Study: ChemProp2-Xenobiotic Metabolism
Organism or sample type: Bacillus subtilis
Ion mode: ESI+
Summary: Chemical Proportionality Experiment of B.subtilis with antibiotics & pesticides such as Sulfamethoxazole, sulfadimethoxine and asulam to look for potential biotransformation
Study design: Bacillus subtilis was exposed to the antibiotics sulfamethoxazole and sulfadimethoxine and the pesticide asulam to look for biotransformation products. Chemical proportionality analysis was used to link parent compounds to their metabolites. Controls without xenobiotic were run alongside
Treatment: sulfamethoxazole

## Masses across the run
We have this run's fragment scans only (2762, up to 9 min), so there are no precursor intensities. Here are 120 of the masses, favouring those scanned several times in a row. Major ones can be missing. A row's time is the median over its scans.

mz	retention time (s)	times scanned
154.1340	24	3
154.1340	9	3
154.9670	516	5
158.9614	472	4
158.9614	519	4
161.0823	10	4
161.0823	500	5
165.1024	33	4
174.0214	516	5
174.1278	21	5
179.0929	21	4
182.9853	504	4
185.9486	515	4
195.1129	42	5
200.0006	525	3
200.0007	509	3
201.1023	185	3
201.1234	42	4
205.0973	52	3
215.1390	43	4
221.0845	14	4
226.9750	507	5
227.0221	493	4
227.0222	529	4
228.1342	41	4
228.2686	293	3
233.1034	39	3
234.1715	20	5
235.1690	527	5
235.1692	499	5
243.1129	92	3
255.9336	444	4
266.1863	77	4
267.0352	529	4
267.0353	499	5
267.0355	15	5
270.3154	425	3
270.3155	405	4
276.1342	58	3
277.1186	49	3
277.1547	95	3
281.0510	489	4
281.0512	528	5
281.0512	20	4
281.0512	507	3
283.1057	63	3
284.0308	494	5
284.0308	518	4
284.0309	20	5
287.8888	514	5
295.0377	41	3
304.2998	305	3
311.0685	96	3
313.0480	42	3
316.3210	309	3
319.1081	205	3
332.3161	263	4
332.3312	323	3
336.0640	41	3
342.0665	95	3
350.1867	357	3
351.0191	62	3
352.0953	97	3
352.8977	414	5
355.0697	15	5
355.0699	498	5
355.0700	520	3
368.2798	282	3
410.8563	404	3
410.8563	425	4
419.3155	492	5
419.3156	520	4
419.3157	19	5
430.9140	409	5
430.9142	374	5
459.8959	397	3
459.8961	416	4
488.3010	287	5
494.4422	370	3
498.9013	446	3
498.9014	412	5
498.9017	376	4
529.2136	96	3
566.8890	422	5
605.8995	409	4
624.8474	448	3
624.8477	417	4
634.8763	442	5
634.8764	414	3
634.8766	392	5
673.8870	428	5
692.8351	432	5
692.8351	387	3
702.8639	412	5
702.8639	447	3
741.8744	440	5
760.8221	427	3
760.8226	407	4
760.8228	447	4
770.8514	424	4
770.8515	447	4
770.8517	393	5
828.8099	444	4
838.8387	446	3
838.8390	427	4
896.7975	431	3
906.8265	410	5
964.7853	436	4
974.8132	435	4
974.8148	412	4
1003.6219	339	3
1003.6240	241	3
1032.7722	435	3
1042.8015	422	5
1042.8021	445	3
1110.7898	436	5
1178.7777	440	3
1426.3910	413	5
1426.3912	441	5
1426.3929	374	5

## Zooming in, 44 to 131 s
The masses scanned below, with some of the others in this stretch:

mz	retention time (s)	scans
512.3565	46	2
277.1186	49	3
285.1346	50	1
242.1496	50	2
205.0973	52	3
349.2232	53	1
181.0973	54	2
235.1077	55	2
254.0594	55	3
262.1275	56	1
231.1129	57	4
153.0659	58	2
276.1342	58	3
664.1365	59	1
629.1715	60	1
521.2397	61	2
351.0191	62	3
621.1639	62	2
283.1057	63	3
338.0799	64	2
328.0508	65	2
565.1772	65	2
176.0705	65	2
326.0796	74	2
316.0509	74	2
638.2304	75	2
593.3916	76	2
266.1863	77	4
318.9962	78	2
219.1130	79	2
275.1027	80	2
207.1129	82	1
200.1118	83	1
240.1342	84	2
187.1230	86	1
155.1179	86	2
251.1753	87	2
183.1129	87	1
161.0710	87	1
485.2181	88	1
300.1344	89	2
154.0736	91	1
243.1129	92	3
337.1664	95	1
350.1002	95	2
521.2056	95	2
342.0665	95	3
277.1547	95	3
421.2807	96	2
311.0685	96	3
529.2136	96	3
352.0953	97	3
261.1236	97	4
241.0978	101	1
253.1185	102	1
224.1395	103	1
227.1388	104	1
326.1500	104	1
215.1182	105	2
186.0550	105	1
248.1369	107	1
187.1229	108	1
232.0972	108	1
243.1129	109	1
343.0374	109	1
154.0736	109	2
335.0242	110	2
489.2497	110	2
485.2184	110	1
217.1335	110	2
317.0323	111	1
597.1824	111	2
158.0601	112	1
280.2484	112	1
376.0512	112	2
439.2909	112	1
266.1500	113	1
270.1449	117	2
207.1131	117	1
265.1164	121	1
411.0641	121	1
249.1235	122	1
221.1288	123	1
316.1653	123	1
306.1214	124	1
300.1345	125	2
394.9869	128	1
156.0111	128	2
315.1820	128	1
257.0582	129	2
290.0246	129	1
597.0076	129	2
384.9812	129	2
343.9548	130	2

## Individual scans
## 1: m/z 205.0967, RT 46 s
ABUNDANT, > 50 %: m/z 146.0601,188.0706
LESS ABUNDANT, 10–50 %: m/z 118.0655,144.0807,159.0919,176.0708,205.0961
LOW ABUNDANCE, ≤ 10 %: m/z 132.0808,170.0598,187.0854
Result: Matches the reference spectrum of Tryptophan. Formula C11H12N2O2, ion [M+H]+, structure NC(Cc1c[nH]c2ccccc12)C(=O)O. Alternative with the same formula: O=C(O)CNCc1c[nH]c2ccccc12. Belongs to Organoheterocyclic compounds / Indoles and derivatives.
Annotated peaks: m/z 118.0655 C8H8N+ loss of C3H5NO2 | m/z 132.0808 C9H10N+ loss of C2H3NO2 | m/z 144.0807 C10H10N+ loss of CH3NO2 | m/z 146.0601 C9H8NO+ loss of C2H5NO | m/z 159.0919 C10H11N2+ loss of CH2O2 | m/z 170.0598 C11H8NO+ loss of H2O + NH3 | m/z 188.0706 C11H10NO2+ loss of NH3 | m/z 205.0961 C11H13N2O2+ precursor

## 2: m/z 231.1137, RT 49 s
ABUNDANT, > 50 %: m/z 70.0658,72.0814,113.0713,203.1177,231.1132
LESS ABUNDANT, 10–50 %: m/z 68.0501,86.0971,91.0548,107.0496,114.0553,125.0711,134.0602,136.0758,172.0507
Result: The ion is C13H15N2O2+. Possibly formed in the source.
Annotated peaks: m/z 68.0501 C4H6N+ loss of C9H9NO2 | m/z 70.0658 C4H8N+ loss of C9H7NO2 | m/z 72.0814 C4H10N+ loss of C9H5NO2 | m/z 91.0548 C7H7+ loss of C6H8N2O2 | m/z 107.0496 C7H7O+ loss of C6H8N2O | m/z 113.0713 C5H9N2O+ loss of C8H6O | m/z 114.0553 C5H8NO2+ loss of C8H7N | m/z 125.0711 C6H9N2O+ loss of C7H6O | m/z 134.0602 C8H8NO+ loss of C5H7NO | m/z 136.0758 C8H10NO+ loss of C5H5NO | m/z 203.1177 C12H15N2O+ loss of CO | m/z 231.1132 C13H15N2O2+ precursor

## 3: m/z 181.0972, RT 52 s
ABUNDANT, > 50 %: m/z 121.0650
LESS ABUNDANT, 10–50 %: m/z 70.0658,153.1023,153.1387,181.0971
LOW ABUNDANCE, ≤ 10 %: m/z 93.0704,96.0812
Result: The ion is C9H13N2O2+.
Annotated peaks: m/z 70.0658 C4H8N+ loss of C5H5NO2 | m/z 93.0704 C7H9+ loss of C2H4N2O2 | m/z 96.0812 C6H10N+ loss of C3H3NO2 | m/z 121.0650 C8H9O+ loss of CH4N2O | m/z 153.1023 C8H13N2O+ loss of CO | m/z 181.0971 C9H13N2O2+ precursor

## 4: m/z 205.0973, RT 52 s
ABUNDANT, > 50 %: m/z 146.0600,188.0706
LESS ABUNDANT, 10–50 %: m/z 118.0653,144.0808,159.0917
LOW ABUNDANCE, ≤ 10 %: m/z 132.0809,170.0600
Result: Level 2: Tryptophan | C11H12N2O2 | [M+H]+ | NC(Cc1c[nH]c2ccccc12)C(=O)O Ambiguous: O=C(O)CNCc1c[nH]c2ccccc12 fits too.
Annotated peaks: m/z 118.0653 C8H8N+ loss of C3H5NO2 | m/z 132.0809 C9H10N+ loss of C2H3NO2 | m/z 144.0808 C10H10N+ loss of CH3NO2 | m/z 146.0600 C9H8NO+ loss of C2H5NO | m/z 159.0917 C10H11N2+ loss of CH2O2 | m/z 170.0600 C11H8NO+ loss of H2O + NH3 | m/z 188.0706 C11H10NO2+ loss of NH3

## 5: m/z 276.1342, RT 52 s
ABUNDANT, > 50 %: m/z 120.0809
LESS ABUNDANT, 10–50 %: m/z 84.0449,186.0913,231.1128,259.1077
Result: The ion is C14H18N3O3+. Likely class: Carboxylic acids and derivatives.
Annotated peaks: m/z 84.0449 C4H6NO+ loss of C10H12N2O2 | m/z 120.0809 C8H10N+ loss of C6H8N2O3 | m/z 186.0913 C12H12NO+ loss of C2H6N2O2 | m/z 231.1128 C13H15N2O2+ loss of CH3NO | m/z 259.1077 C14H15N2O3+ loss of NH3

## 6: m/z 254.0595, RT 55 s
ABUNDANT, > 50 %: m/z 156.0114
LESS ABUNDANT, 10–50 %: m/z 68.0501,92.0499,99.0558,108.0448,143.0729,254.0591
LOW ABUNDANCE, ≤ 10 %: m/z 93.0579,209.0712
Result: Ion C10H12N3O3S+, likely [M+H]+ of C10H11N3O3S; structure open. Likely class: Benzene and substituted derivatives.
Annotated peaks: m/z 68.0501 C4H6N+ loss of C6H6N2O3S | m/z 92.0499 C6H6N+ loss of C4H6N2O3S | m/z 99.0558 C4H7N2O+ loss of C6H5NO2S | m/z 108.0448 C6H6NO+ loss of C4H6N2O2S | m/z 156.0114 C6H6NO2S+ loss of C4H6N2O | m/z 254.0591 C10H12N3O3S+ precursor

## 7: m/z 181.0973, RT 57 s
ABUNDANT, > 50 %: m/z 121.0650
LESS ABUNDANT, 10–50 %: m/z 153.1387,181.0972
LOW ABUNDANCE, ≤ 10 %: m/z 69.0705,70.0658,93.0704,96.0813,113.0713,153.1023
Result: The ion is C9H13N2O2+.
Annotated peaks: m/z 69.0705 C5H9+ loss of C4H4N2O2 | m/z 70.0658 C4H8N+ loss of C5H5NO2 | m/z 93.0704 C7H9+ loss of C2H4N2O2 | m/z 96.0813 C6H10N+ loss of C3H3NO2 | m/z 113.0713 C5H9N2O+ loss of C4H4O | m/z 121.0650 C8H9O+ loss of CH4N2O | m/z 153.1023 C8H13N2O+ loss of CO | m/z 181.0972 C9H13N2O2+ precursor

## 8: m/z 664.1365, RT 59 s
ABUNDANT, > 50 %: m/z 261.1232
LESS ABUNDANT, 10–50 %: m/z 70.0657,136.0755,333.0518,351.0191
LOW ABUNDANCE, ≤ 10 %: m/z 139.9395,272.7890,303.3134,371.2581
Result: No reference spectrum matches. Formula: undetermined. Small ions: 136.0755 C8H10NO+, 70.0657 C4H8N+. Often a marker: 70.0657 (proline immonium); isomers are possible.

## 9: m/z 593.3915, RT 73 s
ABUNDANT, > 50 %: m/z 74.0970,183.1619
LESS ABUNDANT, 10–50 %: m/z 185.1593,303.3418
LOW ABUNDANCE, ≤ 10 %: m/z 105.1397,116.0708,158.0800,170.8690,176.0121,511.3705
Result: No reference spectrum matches. Formula: undetermined. Small ions: 116.0708 C5H10NO2+, 74.0970 C4H12N+.

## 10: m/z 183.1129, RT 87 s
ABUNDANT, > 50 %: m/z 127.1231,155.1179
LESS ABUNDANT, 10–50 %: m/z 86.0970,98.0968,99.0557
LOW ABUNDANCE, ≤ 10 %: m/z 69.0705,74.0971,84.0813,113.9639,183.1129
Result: The ion is C9H15N2O2+.
Possible structures for C9H14N2O2 [M+H]+ (probability): Cyclo(dehydroala-Leu), C=C1NC(=O)C(CC(C)C)NC1=O 0.22 | Cyclo-(dehydroAla-Ile), C=C1NC(=O)C(C(C)CC)NC1=O 0.04 | none of these 0.74
Annotated peaks: m/z 69.0705 C5H9+ loss of C4H6N2O2 | m/z 74.0971 C4H12N+ loss of C5H3NO2 | m/z 84.0813 C5H10N+ loss of C4H5NO2 | m/z 86.0970 C5H12N+ loss of C4H3NO2 | m/z 98.0968 C6H12N+ loss of C3H3NO2 | m/z 99.0557 C4H7N2O+ loss of C5H8O | m/z 127.1231 C7H15N2+ loss of C2O2 | m/z 155.1179 C8H15N2O+ loss of CO | m/z 183.1129 C9H15N2O2+ precursor

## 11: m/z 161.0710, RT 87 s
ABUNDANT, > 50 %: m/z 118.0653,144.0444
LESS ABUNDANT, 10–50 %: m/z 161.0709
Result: Ion C9H9N2O+, likely [M+H]+ of C9H8N2O; structure open. Likely class: Indoles and derivatives.
Possible structures for C9H8N2O [M+H]+ (probability): 1H-indole-3-carboxamide, NC(=O)c1c[nH]c2ccccc12 0.19 | none of these 0.81
Annotated peaks: m/z 118.0653 C8H8N+ loss of HNCO | m/z 144.0444 C9H6NO+ loss of NH3 | m/z 161.0709 C9H9N2O+ precursor

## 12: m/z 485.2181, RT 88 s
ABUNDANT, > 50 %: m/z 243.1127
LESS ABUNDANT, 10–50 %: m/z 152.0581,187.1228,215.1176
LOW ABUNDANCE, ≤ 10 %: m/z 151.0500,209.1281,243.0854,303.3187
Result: The ion is C28H29N4O4+.
Annotated peaks: m/z 151.0500 C7H7N2O2+ | m/z 152.0581 C7H8N2O2+• | m/z 187.1228 C12H15N2+ | m/z 209.1281 C11H17N2O2+ | m/z 215.1176 C13H15N2O+ | m/z 243.1127 C14H15N2O2+

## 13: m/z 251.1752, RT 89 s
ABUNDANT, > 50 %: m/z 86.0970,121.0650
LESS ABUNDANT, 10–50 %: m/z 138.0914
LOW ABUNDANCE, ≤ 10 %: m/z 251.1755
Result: Ion C14H23N2O2+, likely [M+H]+ of C14H22N2O2; structure open. Likely class: Carboxylic acids and derivatives.
Annotated peaks: m/z 86.0970 C5H12N+ loss of C9H11NO2 | m/z 121.0650 C8H9O+ loss of C6H14N2O | m/z 138.0914 C8H12NO+ loss of C6H11NO | m/z 251.1755 C14H23N2O2+ precursor

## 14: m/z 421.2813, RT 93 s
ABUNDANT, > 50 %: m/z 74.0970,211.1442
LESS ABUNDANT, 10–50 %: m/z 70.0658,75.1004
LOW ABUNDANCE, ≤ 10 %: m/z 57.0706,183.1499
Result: The ion is C22H37N4O4+.
Annotated peaks: m/z 57.0706 C4H9+ | m/z 70.0658 C4H8N+ | m/z 74.0970 C4H12N+ | m/z 183.1499 C10H19N2O+ | m/z 211.1442 C11H19N2O2+

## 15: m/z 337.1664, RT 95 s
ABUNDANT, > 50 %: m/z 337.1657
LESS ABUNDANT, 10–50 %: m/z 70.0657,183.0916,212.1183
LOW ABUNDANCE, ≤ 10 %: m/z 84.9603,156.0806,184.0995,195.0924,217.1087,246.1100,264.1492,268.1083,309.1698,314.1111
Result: Ion C19H21N4O2+, likely [M+H]+ of C19H20N4O2; structure open. Likely class: Carboxylic acids and derivatives.
Possible structures for C19H20N4O2 [M+H]+ (probability): O=C1C2Cc3[nH]cnc3C(Cc3ccccc3)N2C(=O)C2CCCN12 (in silico) 0.11 | O=C1NC(Cc2ncn3c2CCc2ccccc2-3)C(=O)N2CCCC12 (in silico) 0.04 | none of these 0.85
Annotated peaks: m/z 70.0657 C4H8N+ | m/z 156.0806 C11H10N+ loss of C8H11N3O2 | m/z 183.0916 C12H11N2+ loss of C7H10N2O2 | m/z 195.0924 C13H11N2+ loss of C6H10N2O2 | m/z 212.1183 C13H14N3+ loss of C6H7NO2 | m/z 217.1087 C11H13N4O+ loss of C8H8O | m/z 264.1492 C17H18N3+ loss of C2H3NO2 | m/z 268.1083 C15H14N3O2+ loss of C4H7N | m/z 337.1657 C19H21N4O2+ precursor

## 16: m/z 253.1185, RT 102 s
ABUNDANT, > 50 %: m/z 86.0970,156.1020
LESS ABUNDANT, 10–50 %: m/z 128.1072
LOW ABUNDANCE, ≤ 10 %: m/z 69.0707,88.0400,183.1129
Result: The ion is C12H17N2O4+. Likely class: Carboxylic acids and derivatives.
Annotated peaks: m/z 69.0707 C5H9+ loss of C7H8N2O4 | m/z 86.0970 C5H12N+ loss of C7H5NO4 | m/z 88.0400 C3H6NO2+ loss of C9H11NO2 | m/z 128.1072 C7H14NO+ loss of C5H3NO3 | m/z 156.1020 C8H14NO2+ loss of C4H3NO2 | m/z 183.1129 C9H15N2O2+ loss of C3H2O2

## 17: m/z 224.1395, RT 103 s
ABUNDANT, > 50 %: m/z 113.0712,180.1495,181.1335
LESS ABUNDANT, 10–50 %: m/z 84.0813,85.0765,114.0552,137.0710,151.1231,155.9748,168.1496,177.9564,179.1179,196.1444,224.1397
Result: The ion is C11H18N3O2+.
Annotated peaks: m/z 84.0813 C5H10N+ loss of C6H8N2O2 | m/z 85.0765 C4H9N2+ loss of C7H9NO2 | m/z 113.0712 C5H9N2O+ loss of C6H9NO | m/z 114.0552 C5H8NO2+ loss of C6H10N2 | m/z 137.0710 C7H9N2O+ loss of C4H9NO | m/z 151.1231 C9H15N2+ loss of C2H3NO2 | m/z 168.1496 C9H18N3+ loss of C2O2 | m/z 179.1179 C10H15N2O+ loss of CH3NO | m/z 180.1495 C10H18N3+ loss of CO2 | m/z 181.1335 C10H17N2O+ loss of HNCO | m/z 196.1444 C10H18N3O+ loss of CO | m/z 224.1397 C11H18N3O2+ precursor

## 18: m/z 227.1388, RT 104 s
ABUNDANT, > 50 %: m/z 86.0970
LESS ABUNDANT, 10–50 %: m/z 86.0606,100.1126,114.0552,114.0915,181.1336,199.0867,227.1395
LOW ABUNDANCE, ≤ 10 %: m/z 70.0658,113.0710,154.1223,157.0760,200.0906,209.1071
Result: Ion C11H19N2O3+, likely [M+H]+ of C11H18N2O3; structure open.
Annotated peaks: m/z 70.0658 C4H8N+ loss of C7H11NO3 | m/z 86.0606 C4H8NO+ loss of C7H11NO2 | m/z 86.0970 C5H12N+ loss of C6H7NO3 | m/z 100.1126 C6H14N+ loss of C5H5NO3 | m/z 113.0710 C5H9N2O+ loss of C6H10O2 | m/z 114.0552 C5H8NO2+ loss of C6H11NO | m/z 114.0915 C6H12NO+ loss of C5H7NO2 | m/z 154.1223 C9H16NO+ loss of C2H3NO2 | m/z 157.0760 C10H9N2+ | m/z 181.1336 C10H17N2O+ loss of CH2O2 | m/z 227.1395 C11H19N2O3+ precursor

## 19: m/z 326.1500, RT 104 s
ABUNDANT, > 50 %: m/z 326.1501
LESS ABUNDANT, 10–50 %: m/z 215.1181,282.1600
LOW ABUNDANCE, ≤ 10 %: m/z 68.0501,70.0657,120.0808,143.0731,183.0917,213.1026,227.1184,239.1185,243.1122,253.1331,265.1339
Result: Ion C18H20N3O3+, likely [M+H]+ of C18H19N3O3; structure open.
Annotated peaks: m/z 68.0501 C4H6N+ | m/z 70.0657 C4H8N+ | m/z 120.0808 C8H10N+ | m/z 143.0731 C10H9N+• | m/z 183.0917 C12H11N2+ loss of C6H9NO3 | m/z 213.1026 C13H13N2O+ loss of C5H7NO2 | m/z 215.1181 C13H15N2O+ loss of C5H5NO2 | m/z 227.1184 C14H15N2O+ loss of C4H5NO2 | m/z 239.1185 C15H15N2O+ loss of C3H5NO2 | m/z 243.1122 C14H15N2O2+ loss of C4H5NO | m/z 253.1331 C16H17N2O+ loss of C2H3NO2 | m/z 265.1339 C17H17N2O+ loss of CH3NO2 | m/z 282.1600 C17H20N3O+ loss of CO2 | m/z 326.1501 C18H20N3O3+ precursor

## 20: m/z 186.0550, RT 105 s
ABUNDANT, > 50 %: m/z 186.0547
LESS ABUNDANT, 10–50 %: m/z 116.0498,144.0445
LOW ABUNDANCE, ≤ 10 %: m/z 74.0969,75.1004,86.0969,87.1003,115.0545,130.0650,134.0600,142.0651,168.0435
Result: The ion is C11H8NO2+.
Annotated peaks: m/z 115.0545 C9H7+ loss of C2HNO2 | m/z 116.0498 C8H6N+ loss of C3H2O2 | m/z 130.0650 C9H8N+ loss of C2O2 | m/z 142.0651 C10H8N+ loss of CO2 | m/z 144.0445 C9H6NO+ loss of C2H2O | m/z 186.0547 C11H8NO2+ precursor

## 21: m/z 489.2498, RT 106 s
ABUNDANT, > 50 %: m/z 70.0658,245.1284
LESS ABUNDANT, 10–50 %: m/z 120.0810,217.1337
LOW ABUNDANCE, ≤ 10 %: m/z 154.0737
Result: The ion is C28H33N4O4+. Likely class: Carboxylic acids and derivatives.
Annotated peaks: m/z 70.0658 C4H8N+ | m/z 120.0810 C8H10N+ | m/z 217.1337 C13H17N2O+ | m/z 245.1284 C14H17N2O2+

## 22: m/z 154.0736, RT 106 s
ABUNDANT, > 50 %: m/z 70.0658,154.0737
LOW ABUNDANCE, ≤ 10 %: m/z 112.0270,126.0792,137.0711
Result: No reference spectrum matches. Formula: undetermined. Mass differences fit C3H6 to 112.0270. Small ions: 137.0711 C7H9N2O+.

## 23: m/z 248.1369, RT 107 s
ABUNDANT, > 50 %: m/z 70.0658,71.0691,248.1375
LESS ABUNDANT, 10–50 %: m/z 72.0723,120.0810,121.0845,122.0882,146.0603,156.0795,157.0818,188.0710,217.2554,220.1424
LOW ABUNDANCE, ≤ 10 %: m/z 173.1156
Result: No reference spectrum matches. Formula: undetermined. Mass differences fit CO to 220.1424. Small ions: 120.0810 C8H10N+. Often a marker: 120.0810 (phenylalanine immonium); isomers are possible.

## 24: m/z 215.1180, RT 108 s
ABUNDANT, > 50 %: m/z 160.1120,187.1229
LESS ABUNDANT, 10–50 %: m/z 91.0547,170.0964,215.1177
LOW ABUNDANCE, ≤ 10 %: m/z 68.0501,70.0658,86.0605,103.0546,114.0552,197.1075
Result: The ion is C13H15N2O+.
Annotated peaks: m/z 68.0501 C4H6N+ loss of C9H9NO | m/z 70.0658 C4H8N+ loss of C9H7NO | m/z 86.0605 C4H8NO+ loss of C9H7N | m/z 91.0547 C7H7+ loss of C6H8N2O | m/z 103.0546 C8H7+ loss of C5H8N2O | m/z 160.1120 C11H14N+ loss of C2HNO | m/z 170.0964 C12H12N+ loss of CH3NO | m/z 187.1229 C12H15N2+ loss of CO | m/z 197.1075 C13H13N2+ loss of H2O | m/z 215.1177 C13H15N2O+ precursor

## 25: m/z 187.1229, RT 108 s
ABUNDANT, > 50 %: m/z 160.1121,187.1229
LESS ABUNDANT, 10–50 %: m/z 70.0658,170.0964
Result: The ion is C12H15N2+.
Annotated peaks: m/z 70.0658 C4H8N+ loss of C8H7N | m/z 160.1121 C11H14N+ loss of HCN | m/z 170.0964 C12H12N+ loss of NH3 | m/z 187.1229 C12H15N2+ precursor

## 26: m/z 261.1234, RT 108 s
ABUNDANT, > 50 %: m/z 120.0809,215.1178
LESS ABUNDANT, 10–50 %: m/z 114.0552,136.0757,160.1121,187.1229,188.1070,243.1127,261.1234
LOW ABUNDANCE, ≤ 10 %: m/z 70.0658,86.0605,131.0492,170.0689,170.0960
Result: Likely cyclo(-L-Phe-D-6-Hyp), O=C1C(Cc2ccccc2)N=C(O)C2(O)CCCN12 or a close isomer (C14H16N2O3, [M+H]+). Likely class: Carboxylic acids and derivatives.
Annotated peaks: m/z 70.0658 C4H8N+ loss of C10H9NO3 | m/z 86.0605 C4H8NO+ loss of C10H9NO2 | m/z 114.0552 C5H8NO2+ loss of C9H9NO | m/z 120.0809 C8H10N+ loss of C6H7NO3 | m/z 131.0492 C9H7O+ loss of C5H10N2O2 | m/z 136.0757 C8H10NO+ loss of C6H7NO2 | m/z 160.1121 C11H14N+ loss of C3H3NO3 | m/z 170.0960 C12H12N+ loss of C2H5NO3 | m/z 187.1229 C12H15N2+ loss of C2H2O3 | m/z 188.1070 C12H14NO+ loss of C2H3NO2 | m/z 215.1178 C13H15N2O+ loss of CH2O2 | m/z 243.1127 C14H15N2O2+ loss of H2O | m/z 261.1234 C14H17N2O3+ precursor

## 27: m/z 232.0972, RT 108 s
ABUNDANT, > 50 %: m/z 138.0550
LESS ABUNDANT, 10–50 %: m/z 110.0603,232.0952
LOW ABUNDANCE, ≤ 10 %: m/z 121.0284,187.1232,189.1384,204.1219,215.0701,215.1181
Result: Ion C13H14NO3+, likely [M+H]+ of C13H13NO3; structure open.
Possible structures for C13H13NO3 [M+H]+ (probability): C#CCCC(=O)NCC(=O)Oc1ccccc1 (in silico) 0.13 | O=C1NCCC=C1CC(=O)c1ccc(O)cc1 0.12 | none of these 0.75
Annotated peaks: m/z 110.0603 C6H8NO+ loss of C7H6O2 | m/z 121.0284 C7H5O2+ loss of C6H9NO | m/z 138.0550 C7H8NO2+ loss of C6H6O | m/z 215.0701 C13H11O3+ loss of NH3 | m/z 232.0952 C13H14NO3+ precursor

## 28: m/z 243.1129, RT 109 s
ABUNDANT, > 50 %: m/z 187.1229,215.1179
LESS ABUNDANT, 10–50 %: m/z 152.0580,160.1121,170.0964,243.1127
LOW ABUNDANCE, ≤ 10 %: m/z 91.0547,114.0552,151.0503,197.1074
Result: The ion is C14H15N2O2+.
Annotated peaks: m/z 91.0547 C7H7+ loss of C7H8N2O2 | m/z 114.0552 C5H8NO2+ loss of C9H7N | m/z 151.0503 C7H7N2O2+ loss of C7H8 | m/z 152.0580 C7H8N2O2+• | m/z 160.1121 C11H14N+ loss of C3HNO2 | m/z 170.0964 C12H12N+ loss of C2H3NO2 | m/z 187.1229 C12H15N2+ loss of C2O2 | m/z 197.1074 C13H13N2+ loss of CH2O2 | m/z 215.1179 C13H15N2O+ loss of CO | m/z 243.1127 C14H15N2O2+ precursor

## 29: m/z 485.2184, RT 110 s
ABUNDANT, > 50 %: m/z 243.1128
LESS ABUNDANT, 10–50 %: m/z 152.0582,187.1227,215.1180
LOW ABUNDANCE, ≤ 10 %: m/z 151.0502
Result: The ion is C28H29N4O4+.
Annotated peaks: m/z 151.0502 C7H7N2O2+ | m/z 152.0582 C7H8N2O2+• | m/z 187.1227 C12H15N2+ | m/z 215.1180 C13H15N2O+ | m/z 243.1128 C14H15N2O2+

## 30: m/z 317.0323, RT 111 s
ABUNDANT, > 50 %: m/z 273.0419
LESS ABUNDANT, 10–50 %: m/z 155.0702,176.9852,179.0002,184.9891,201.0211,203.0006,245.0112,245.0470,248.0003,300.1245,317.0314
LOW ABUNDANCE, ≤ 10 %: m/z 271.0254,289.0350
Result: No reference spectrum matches. Formula: undetermined. Mass differences fit CO2 to 273.0419, C5H8O4 to 184.9891. Small ions: 155.0702 C8H11O3+.

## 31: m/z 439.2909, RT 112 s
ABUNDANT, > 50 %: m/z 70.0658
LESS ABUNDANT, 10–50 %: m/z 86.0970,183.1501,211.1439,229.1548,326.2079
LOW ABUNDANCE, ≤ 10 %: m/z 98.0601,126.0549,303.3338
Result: Ion C22H39N4O5+, likely [M+H]+ of C22H38N4O5; structure open. Likely class: Polypeptides.
Possible structures for C22H38N4O5 [M+H]+ (probability): CC(C)CC(N)C(=O)N1CCCC1C(=O)N1CCCC1C(=O)NC(CC(C)C)C(=O)O 0.04 | CCC(C)C(NC(=O)C1CCCN1C(=O)C1CCCN1C(=O)C(N)CC(C)C)C(=O)O (in silico) 0.04 | CCC(C)C(N)C(=O)N1CCCC1C(=O)N1CCCC1C(=O)NC(C(=O)O)C(C)CC (in silico) 0.03 | CCC(C)C(N)C(=O)N1CCCC1C(=O)N1CCCC1C(=O)NC(CC(C)C)C(=O)O (in silico) 0.03 | none of these 0.86
Annotated peaks: m/z 70.0658 C4H8N+ | m/z 86.0970 C5H12N+ | m/z 98.0601 C5H8NO+ | m/z 126.0549 C6H8NO2+ | m/z 183.1501 C10H19N2O+ | m/z 211.1439 C11H19N2O2+ | m/z 229.1548 C11H21N2O3+ | m/z 326.2079 C16H28N3O4+ loss of C6H11NO

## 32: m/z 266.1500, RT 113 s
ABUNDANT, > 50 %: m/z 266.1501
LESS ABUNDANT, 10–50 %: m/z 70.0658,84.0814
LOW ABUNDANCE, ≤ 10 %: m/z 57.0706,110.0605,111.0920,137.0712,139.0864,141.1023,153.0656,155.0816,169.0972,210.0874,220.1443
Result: The ion is C13H20N3O3+.
Annotated peaks: m/z 57.0706 C4H9+ | m/z 70.0658 C4H8N+ loss of C9H12N2O3 | m/z 84.0814 C5H10N+ loss of C8H10N2O3 | m/z 110.0605 C6H8NO+ loss of C7H12N2O2 | m/z 111.0920 C6H11N2+ loss of C7H9NO3 | m/z 137.0712 C7H9N2O+ loss of C6H11NO2 | m/z 139.0864 C7H11N2O+ loss of C6H9NO2 | m/z 141.1023 C7H13N2O+ loss of C6H7NO2 | m/z 153.0656 C7H9N2O2+ loss of C6H11NO | m/z 155.0816 C7H11N2O2+ loss of C6H9NO | m/z 169.0972 C8H13N2O2+ loss of C5H7NO | m/z 210.0874 C9H12N3O3+ loss of C4H8 | m/z 220.1443 C12H18N3O+ loss of CH2O2 | m/z 266.1501 C13H20N3O3+ precursor

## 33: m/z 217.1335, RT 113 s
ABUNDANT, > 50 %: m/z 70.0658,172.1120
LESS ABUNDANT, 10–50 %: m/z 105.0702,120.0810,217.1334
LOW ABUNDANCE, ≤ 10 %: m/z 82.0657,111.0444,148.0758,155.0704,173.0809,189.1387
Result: The ion is C13H17N2O+. Possibly formed in the source.
Annotated peaks: m/z 70.0658 C4H8N+ loss of C9H9NO | m/z 82.0657 C5H8N+ loss of C8H9NO | m/z 105.0702 C8H9+ loss of C5H8N2O | m/z 120.0810 C8H10N+ loss of C5H7NO | m/z 148.0758 C9H10NO+ loss of C4H7N | m/z 172.1120 C12H14N+ loss of CH3NO | m/z 189.1387 C12H17N2+ loss of CO | m/z 217.1334 C13H17N2O+ precursor

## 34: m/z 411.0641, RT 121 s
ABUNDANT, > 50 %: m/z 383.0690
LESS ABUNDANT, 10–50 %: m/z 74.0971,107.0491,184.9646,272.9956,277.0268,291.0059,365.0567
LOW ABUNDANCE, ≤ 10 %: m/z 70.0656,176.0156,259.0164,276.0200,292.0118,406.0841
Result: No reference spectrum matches. Formula: undetermined. Mass differences fit CO to 383.0690. Small ions: 107.0491 C7H7O+, 70.0656 C4H8N+.

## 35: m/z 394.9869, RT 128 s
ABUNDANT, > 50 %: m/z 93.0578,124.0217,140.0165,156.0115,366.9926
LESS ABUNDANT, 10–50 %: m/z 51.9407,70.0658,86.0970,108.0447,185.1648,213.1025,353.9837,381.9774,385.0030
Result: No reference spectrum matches. Formula: undetermined. Mass differences fit CO to 366.9926. Small ions: 108.0447 C6H6NO+, 86.0970 C5H12N+.

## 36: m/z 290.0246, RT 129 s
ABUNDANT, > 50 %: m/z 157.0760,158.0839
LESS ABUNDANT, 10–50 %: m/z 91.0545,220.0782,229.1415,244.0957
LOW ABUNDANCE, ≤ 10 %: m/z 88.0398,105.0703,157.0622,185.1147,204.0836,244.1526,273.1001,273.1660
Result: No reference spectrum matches. Candidate ion formulas, none certain: C14H10Cl2N3+ 0.35. Small ions: 88.0398 C3H6NO2+.

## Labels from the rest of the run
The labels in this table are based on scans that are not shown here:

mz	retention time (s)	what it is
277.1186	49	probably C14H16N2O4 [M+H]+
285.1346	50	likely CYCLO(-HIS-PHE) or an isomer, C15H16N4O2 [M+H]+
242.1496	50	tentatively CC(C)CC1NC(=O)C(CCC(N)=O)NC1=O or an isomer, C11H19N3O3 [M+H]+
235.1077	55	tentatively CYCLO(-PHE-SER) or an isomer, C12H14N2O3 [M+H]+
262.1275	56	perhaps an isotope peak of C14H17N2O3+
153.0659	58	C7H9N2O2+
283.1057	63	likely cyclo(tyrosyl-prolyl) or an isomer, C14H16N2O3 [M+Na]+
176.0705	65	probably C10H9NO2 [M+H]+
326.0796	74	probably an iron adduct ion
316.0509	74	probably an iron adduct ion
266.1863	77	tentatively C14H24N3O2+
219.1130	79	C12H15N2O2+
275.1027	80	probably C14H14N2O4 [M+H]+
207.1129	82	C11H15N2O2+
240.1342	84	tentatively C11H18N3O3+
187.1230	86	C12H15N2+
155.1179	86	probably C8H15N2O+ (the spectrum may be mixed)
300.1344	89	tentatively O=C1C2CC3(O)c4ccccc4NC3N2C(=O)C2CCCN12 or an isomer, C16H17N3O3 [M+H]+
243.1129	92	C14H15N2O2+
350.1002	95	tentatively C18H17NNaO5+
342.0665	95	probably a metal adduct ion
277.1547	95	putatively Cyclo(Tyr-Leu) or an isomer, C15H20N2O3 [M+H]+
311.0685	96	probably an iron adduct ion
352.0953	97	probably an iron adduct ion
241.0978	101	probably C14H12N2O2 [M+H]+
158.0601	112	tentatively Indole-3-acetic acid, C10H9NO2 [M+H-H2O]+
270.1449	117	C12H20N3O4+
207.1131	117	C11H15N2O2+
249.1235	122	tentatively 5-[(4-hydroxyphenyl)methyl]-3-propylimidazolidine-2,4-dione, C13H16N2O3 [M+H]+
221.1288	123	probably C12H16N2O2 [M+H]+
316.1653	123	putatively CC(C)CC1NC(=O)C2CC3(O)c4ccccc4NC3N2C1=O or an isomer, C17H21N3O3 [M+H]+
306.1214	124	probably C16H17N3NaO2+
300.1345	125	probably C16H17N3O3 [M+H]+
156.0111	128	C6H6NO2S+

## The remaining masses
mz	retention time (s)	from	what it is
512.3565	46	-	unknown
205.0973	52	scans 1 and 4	putatively Tryptophan or an isomer, C11H12N2O2 [M+H]+
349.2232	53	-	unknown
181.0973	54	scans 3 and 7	C9H13N2O2+
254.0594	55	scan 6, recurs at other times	probably C10H11N3O3S [M+H]+ (perhaps background, or a peak's tail)
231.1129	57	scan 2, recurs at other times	C13H15N2O2+ (perhaps background, or a peak's tail)
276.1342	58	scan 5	C14H18N3O3+
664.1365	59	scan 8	unknown
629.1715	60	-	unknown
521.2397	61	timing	probably [2M+H]+ of the molecule that gives 283.1057 (likely cyclo(tyrosyl-prolyl) or an isomer)
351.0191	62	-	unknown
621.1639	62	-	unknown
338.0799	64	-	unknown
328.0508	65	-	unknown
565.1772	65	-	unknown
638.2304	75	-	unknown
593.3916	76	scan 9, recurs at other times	unknown (perhaps background, or a peak's tail)
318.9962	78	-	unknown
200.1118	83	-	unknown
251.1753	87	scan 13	probably C14H22N2O2 [M+H]+
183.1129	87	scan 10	C9H15N2O2+
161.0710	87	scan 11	probably C9H8N2O [M+H]+
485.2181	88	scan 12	C28H29N4O4+
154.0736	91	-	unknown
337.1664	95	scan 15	probably C19H20N4O2 [M+H]+
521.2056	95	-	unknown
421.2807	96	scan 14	C22H37N4O4+
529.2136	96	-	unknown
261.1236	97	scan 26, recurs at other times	likely cyclo(-L-Phe-D-6-Hyp) or an isomer, C14H16N2O3 [M+H]+ (perhaps background, or a peak's tail)
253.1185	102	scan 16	C12H17N2O4+
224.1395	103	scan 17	C11H18N3O2+
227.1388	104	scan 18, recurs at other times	probably C11H18N2O3 [M+H]+ (perhaps background, or a peak's tail)
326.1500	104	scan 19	probably C18H19N3O3 [M+H]+
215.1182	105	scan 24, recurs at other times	C13H15N2O+ (perhaps background, or a peak's tail)
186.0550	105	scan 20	C11H8NO2+
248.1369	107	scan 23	unknown
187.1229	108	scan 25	C12H15N2+
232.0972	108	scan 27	probably C13H13NO3 [M+H]+
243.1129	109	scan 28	C14H15N2O2+
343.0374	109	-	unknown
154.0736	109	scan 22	unknown
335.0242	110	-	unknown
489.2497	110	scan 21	C28H33N4O4+
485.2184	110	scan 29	C28H29N4O4+
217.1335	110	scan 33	C13H17N2O+
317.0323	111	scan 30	unknown
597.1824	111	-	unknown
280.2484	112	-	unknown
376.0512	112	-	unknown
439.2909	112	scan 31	probably C22H38N4O5 [M+H]+
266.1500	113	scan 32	C13H20N3O3+
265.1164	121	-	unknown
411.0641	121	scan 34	unknown
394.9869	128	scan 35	unknown
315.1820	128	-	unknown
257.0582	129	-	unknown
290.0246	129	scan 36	unknown
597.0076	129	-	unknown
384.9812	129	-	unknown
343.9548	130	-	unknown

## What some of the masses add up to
- At 63 s, 2 masses probably come from one molecule, likely cyclo(tyrosyl-prolyl) or an isomer (C14H16N2O3): 283.1057 [M+Na]+ and 521.2397 [2M+H]+.